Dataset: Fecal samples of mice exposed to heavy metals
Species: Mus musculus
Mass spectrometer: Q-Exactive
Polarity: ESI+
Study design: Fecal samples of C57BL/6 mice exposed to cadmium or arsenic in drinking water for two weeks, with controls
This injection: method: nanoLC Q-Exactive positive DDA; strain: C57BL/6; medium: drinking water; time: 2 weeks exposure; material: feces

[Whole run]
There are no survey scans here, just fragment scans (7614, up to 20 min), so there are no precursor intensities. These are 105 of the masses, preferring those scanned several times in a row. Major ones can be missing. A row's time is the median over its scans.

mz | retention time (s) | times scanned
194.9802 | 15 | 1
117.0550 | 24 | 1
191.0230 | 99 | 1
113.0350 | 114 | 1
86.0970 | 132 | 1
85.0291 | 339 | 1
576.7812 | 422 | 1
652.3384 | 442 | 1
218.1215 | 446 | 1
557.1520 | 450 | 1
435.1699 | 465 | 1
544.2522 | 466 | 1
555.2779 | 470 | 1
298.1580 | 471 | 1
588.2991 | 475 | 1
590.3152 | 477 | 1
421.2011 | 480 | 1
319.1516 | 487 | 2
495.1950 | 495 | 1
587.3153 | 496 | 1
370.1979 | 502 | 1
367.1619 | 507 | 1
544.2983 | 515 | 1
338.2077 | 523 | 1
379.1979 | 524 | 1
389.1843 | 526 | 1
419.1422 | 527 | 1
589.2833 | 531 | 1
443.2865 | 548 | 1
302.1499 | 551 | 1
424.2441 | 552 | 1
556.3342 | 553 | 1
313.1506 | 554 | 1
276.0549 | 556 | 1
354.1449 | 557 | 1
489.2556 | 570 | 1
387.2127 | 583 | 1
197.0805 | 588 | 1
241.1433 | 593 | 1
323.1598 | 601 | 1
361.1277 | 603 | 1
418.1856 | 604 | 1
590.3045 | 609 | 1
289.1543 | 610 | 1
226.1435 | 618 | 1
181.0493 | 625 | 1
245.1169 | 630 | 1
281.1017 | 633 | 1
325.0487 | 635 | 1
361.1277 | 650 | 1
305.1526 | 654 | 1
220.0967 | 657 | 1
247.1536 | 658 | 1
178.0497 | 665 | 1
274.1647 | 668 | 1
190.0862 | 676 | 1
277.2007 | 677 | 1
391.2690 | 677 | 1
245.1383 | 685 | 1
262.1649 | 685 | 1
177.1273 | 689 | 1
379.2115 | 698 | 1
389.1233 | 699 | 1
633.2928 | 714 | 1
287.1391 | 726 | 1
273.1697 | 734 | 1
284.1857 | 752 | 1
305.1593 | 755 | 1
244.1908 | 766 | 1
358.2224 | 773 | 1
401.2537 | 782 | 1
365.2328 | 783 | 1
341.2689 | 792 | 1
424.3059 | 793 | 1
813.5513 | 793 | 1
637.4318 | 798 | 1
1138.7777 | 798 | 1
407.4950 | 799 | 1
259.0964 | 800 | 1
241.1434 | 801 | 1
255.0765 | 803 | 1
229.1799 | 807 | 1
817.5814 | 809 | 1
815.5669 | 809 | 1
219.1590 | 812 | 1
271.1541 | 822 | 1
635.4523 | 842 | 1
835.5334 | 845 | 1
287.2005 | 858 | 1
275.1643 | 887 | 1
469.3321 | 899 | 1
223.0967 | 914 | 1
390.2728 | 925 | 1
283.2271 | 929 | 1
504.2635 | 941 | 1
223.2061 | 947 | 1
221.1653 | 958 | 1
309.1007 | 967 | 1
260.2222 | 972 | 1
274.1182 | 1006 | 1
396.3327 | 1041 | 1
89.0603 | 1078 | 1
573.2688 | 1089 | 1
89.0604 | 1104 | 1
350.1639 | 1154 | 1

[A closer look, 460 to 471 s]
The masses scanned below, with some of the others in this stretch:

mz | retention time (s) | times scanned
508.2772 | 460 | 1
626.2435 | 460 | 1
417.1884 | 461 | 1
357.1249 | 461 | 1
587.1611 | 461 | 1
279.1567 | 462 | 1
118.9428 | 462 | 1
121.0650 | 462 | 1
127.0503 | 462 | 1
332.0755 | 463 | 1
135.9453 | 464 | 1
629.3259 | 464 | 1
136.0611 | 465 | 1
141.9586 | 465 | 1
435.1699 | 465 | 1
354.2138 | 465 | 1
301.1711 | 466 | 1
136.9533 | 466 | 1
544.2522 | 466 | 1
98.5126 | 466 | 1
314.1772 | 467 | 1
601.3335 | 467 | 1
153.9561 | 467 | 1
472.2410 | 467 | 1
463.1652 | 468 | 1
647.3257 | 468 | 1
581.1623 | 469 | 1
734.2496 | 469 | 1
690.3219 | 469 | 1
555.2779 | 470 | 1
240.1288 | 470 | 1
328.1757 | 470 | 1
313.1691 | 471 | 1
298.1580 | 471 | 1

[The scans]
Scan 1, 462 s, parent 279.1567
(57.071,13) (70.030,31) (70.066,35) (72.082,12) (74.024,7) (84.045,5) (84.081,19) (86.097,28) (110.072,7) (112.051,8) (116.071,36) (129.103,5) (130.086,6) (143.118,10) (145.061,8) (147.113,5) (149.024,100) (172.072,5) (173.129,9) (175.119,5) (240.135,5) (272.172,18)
Low-mass fragments fit 147.113 C6H15N2O2+, 145.061 C5H9N2O3+, 116.071 C5H10NO2+, 86.097 C5H12N+, 84.081 C5H10N+, 84.045 C4H6NO+, 74.024 C2H4NO2+, 72.082 C4H10N+, 70.066 C4H8N+, 70.030 C3H4NO+, 57.071 C4H9+.

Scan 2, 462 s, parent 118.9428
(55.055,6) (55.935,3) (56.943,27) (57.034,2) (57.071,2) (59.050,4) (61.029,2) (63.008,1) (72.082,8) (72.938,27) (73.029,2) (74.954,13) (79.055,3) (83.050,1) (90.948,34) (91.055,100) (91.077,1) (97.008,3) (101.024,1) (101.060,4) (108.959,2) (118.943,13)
Reads as iron adduct ion (FeCH3O3+).

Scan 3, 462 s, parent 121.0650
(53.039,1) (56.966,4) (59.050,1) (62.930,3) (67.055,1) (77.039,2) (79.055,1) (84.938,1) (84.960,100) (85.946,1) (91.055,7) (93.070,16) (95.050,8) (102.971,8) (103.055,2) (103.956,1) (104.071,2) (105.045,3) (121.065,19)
Ion formula C8H9O+; adduct and structure open. This scan alone may not settle the call. Much of the strong signal is not assigned to this ion.

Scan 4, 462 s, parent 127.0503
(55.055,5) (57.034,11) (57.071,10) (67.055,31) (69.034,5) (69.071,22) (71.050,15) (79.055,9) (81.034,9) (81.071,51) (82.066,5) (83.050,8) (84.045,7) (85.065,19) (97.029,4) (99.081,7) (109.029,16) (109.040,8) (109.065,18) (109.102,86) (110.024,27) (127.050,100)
C5H7N2O2+; most likely C5H6N2O2 as [M+H]+. No structure assigned. Much of the strong signal is not assigned to this ion.

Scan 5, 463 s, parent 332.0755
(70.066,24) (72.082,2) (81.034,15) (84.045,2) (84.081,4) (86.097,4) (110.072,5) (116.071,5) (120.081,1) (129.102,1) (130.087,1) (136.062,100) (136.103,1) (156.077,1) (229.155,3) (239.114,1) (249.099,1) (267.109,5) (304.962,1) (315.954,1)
[M+H]+ of C10H14N5O6P; probably Deoxyadenosine monophosphate, Nc1ncnc2c1ncn2C1CC(O)C(COP(=O)(O)O)O1 or a near isomer. Likely class: Purine nucleotides.
Peak formulas, by exact mass: 70.066: C4H8N+ | 81.034: C5H5O+ | 84.081: C5H10N+ | 86.097: C5H12N+ | 110.072: C5H8N3+ | 116.071: C5H10NO2+ | 136.062: C5H6N5+
Chance of each structure for C10H14N5O6P [M+H]+: Deoxyadenosine monophosphate, Nc1ncnc2c1ncn2C1CC(O)C(COP(=O)(O)O)O1 0.19 | Nc1ncnc2c1ncn2C1CC(OP(=O)(O)O)C(CO)O1 0.09 | oxetanocin A 4-(dihydrogen phosphate), Nc1ncnc2c1ncn2C1OC(COP(=O)(O)O)C1CO 0.04 | other 0.68

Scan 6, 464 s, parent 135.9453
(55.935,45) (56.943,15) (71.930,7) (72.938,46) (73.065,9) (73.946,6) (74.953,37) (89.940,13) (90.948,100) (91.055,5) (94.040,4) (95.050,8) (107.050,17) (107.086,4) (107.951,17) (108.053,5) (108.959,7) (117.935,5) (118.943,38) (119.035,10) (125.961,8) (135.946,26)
Reads as inorganic or metal-containing ion.

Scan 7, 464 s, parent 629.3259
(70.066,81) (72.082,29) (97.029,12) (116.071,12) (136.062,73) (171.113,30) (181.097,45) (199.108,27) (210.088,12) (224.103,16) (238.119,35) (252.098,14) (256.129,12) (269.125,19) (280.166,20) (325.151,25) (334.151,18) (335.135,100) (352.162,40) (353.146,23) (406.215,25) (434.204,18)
Low-mass fragments fit 116.071 C5H10NO2+, 97.029 C5H5O2+, 72.082 C4H10N+, 70.066 C4H8N+.

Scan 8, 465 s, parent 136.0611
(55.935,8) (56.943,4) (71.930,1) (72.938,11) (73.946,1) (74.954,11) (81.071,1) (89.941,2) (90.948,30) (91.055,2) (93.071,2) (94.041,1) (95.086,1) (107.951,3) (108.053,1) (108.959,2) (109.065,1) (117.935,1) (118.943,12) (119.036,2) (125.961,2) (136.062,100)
Best ion formula, uncertain: C5H6N5+.

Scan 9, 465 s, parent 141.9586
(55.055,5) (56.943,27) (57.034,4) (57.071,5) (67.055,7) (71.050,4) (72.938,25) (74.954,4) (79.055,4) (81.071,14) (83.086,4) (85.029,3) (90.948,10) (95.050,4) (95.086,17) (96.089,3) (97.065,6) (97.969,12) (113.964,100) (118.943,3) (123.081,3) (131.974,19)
Reads as iron adduct ion (FeC3H4NO2+).

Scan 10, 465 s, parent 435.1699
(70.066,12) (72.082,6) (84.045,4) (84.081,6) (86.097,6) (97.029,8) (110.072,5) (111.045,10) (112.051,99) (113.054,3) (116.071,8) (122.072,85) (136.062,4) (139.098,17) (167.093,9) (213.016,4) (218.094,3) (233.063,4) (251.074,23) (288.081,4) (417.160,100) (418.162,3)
Neutral losses: H2O to 417.160. Ranked ion formulas (unconfirmed): C18H21F2N8O3+, score 0.86; C20H27N4O5S+, score 0.13. The first would be C18H20F2N8O3 as [M+H]+. Under C18H21F2N8O3+: assigned product ions: 417.160 C18H19F2N8O2+, 167.093 C7H11N4O+, 139.098 C6H11N4+, 122.072 C6H8N3+, 116.071 C5H10NO2+, 112.051 C4H6N3O+, 111.045 C6H7O2+, 110.072 C5H8N3+, 86.097 C5H12N+, 84.081 C5H10N+, 72.082 C4H10N+, 70.066 C4H8N+.

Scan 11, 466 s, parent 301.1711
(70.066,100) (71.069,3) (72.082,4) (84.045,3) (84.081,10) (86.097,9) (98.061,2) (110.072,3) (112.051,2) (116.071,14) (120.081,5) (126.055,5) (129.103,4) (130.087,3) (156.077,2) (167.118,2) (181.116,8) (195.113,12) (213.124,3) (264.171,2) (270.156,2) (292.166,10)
Low-mass fragments fit 120.081 C8H10N+, 116.071 C5H10NO2+, 86.097 C5H12N+, 84.081 C5H10N+, 70.066 C4H8N+.

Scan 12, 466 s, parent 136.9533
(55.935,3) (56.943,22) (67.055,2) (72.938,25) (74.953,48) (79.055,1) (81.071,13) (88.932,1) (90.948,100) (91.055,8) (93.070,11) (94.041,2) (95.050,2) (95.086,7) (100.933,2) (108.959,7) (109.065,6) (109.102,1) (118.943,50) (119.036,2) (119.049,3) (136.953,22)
Reads as inorganic or metal-containing ion.

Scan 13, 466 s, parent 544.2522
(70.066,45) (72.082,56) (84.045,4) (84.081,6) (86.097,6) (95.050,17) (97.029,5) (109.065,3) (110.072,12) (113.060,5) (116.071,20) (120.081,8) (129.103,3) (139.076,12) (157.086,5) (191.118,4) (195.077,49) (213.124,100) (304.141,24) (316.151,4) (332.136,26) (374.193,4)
Best ion formula, uncertain: C25H34N7O7+.
Peak formulas, by exact mass: 70.066: C4H8N+ | 72.082: C4H10N+ | 84.045: C4H6NO+ | 84.081: C5H10N+ | 86.097: C5H12N+ | 95.050: C6H7O+ | 97.029: C5H5O2+ | 110.072: C5H8N3+ | 113.060: C6H9O2+ | 116.071: C5H10NO2+ | 120.081: C8H10N+ | 139.076: C8H11O2+ | 157.086: C8H13O3+ | 191.118: C11H15N2O+ | 195.077: C9H11N2O3+ | 213.124: C10H17N2O3+ | 316.151: C13H22N3O6+ | 332.136: C15H18N5O4+

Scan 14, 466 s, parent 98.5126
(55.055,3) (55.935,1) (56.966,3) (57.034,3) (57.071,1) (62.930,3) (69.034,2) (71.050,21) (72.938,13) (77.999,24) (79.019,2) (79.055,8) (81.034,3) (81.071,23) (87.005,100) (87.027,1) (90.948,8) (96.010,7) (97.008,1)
Not annotated.

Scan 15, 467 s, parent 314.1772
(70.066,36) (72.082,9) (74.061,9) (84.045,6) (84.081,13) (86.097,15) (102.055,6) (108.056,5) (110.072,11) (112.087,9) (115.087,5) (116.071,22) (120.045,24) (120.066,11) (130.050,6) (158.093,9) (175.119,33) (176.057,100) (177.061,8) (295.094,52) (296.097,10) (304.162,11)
Low-mass fragments fit 130.050 C5H8NO3+, 120.066 C4H10NO3+, 116.071 C5H10NO2+, 112.087 C5H10N3+, 102.055 C4H8NO2+, 86.097 C5H12N+, 84.081 C5H10N+, 84.045 C4H6NO+, 74.061 C3H8NO+, 72.082 C4H10N+, 70.066 C4H8N+.

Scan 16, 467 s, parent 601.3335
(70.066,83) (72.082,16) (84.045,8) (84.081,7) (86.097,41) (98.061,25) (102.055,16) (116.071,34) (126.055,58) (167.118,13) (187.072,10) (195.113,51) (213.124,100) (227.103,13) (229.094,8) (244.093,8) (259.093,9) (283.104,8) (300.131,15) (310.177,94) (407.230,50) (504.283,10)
[M+H]+ of C30H44N6O7; probably O=C(O)C1CCCN1C(=O)C1CCCN1C(=O)C1CCCN1C(=O)C1CCCN1C(=O)C1CCCN1C(=O)C1CCCN1 or a near isomer.
Peak formulas, by exact mass: 70.066: C4H8N+ | 72.082: C4H10N+ | 84.045: C4H6NO+ | 84.081: C5H10N+ | 86.097: C5H12N+ | 98.061: C5H8NO+ | 102.055: C4H8NO2+ | 116.071: C5H10NO2+ | 126.055: C6H8NO2+ | 167.118: C9H15N2O+ | 187.072: C7H11N2O4+ | 195.113: C10H15N2O2+ | 213.124: C10H17N2O3+ | 227.103: C10H15N2O4+ | 229.094: C8H13N4O4+ | 244.093: C9H14N3O5+ | 259.093: C10H15N2O6+ | 283.104: C11H15N4O5+ | 300.131: C11H18N5O5+ | 310.177: C15H24N3O4+ | 407.230: C20H31N4O5+ | 504.283: C25H38N5O6+ loss of C5H7NO

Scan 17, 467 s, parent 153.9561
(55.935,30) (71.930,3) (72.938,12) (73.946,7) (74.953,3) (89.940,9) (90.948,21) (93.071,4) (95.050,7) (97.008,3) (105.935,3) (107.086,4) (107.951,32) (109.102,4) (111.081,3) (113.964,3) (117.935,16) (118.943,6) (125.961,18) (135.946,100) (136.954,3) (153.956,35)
Reads as inorganic or metal-containing ion.

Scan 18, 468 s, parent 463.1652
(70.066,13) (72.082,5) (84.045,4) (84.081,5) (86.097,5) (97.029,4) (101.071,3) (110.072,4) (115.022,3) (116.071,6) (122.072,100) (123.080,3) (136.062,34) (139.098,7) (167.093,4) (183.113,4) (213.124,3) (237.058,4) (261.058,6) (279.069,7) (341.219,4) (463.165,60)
Low-mass fragments fit 139.098 C6H11N4+, 122.072 C6H8N3+, 116.071 C5H10NO2+, 86.097 C5H12N+, 72.082 C4H10N+, 70.066 C4H8N+. Ranked ion formulas (unconfirmed): C21H27N4O6S+, score 0.39.

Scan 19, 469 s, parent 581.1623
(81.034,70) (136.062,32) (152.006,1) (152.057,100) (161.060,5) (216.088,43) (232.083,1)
C20H26N10O9P+; most likely C20H25N10O9P as [M+H]+. No structure assigned. Likely class: Purine nucleotides.
Peak formulas, by exact mass: 81.034: C5H5O+
Chance of each structure for C20H25N10O9P [M+H]+: Nc1nc2c(ncn2C2CC(O)C(COP(=O)(O)OC3CC(n4cnc5c(N)ncnc54)OC3CO)O2)c(=O)[nH]1 0.25 | Nc1nc2c(ncn2C2CC(O)C(COP(=O)(O)OCC3OC(n4cnc5c(N)ncnc54)CC3O)O2)c(=O)[nH]1 0.20 | Nc1nc2c(ncn2C2CC(OP(=O)(O)OCC3OC(n4cnc5c(N)ncnc54)CC3O)C(CO)O2)c(=O)[nH]1 0.06 | Nc1nc2c(ncn2C2OC(CO)CC2OP(=O)(O)OCC2OC(n3cnc4c(N)ncnc43)CC2O)c(=O)[nH]1 0.04 | other 0.45

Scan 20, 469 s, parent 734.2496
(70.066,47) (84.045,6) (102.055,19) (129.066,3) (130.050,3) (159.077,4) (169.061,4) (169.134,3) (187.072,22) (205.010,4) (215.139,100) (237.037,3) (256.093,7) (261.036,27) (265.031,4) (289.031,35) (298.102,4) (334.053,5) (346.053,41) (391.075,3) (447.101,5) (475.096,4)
Low-mass fragments fit 102.055 C4H8NO2+, 84.045 C4H6NO+, 70.066 C4H8N+.

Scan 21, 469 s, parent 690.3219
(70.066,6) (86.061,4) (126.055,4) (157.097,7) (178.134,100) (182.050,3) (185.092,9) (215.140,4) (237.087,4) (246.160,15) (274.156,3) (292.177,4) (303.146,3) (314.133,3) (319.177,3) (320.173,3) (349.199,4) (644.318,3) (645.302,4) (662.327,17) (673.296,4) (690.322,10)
Neutral losses: CO to 662.327. Low-mass fragments fit 70.066 C4H8N+.

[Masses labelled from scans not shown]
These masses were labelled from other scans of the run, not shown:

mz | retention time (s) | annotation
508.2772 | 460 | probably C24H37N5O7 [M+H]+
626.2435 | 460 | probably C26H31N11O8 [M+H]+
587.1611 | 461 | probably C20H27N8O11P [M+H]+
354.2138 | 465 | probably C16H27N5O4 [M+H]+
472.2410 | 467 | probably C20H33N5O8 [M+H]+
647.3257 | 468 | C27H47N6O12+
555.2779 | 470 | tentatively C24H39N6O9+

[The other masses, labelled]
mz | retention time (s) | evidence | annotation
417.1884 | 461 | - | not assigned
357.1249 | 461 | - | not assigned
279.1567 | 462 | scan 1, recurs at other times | not assigned (perhaps background, or a peak's tail)
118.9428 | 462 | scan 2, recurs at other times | probably an iron adduct ion (perhaps background, or a peak's tail)
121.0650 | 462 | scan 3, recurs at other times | probably C8H9O+ (the spectrum may be mixed) (perhaps background, or a peak's tail)
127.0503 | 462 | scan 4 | probably C5H6N2O2 [M+H]+ (the spectrum may be mixed)
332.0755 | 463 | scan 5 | likely Deoxyadenosine monophosphate or an isomer, C10H14N5O6P [M+H]+
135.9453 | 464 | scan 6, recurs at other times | probably an inorganic or metal-containing ion (perhaps background, or a peak's tail)
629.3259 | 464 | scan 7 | not assigned
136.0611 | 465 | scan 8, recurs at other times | tentatively C5H6N5+ (perhaps background, or a peak's tail)
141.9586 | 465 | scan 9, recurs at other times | probably an iron adduct ion (perhaps background, or a peak's tail)
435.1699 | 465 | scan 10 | not assigned
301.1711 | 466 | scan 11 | not assigned
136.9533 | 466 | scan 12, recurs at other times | probably an inorganic or metal-containing ion (perhaps background, or a peak's tail)
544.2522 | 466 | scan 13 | tentatively C25H34N7O7+
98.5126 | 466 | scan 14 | not assigned
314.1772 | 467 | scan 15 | not assigned
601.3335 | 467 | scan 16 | likely O=C(O)C1CCCN1C(=O)C1CCCN1C(=O)C1CCCN1C(=O)C1CCCN1C(=O)C1CCCN1C(=O)C1CCCN1 or an isomer, C30H44N6O7 [M+H]+, usually a lab contaminant
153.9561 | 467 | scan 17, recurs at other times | probably an inorganic or metal-containing ion (perhaps background, or a peak's tail)
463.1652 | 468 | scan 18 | not assigned
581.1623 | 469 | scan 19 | probably C20H25N10O9P [M+H]+
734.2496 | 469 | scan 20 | not assigned
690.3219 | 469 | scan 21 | not assigned
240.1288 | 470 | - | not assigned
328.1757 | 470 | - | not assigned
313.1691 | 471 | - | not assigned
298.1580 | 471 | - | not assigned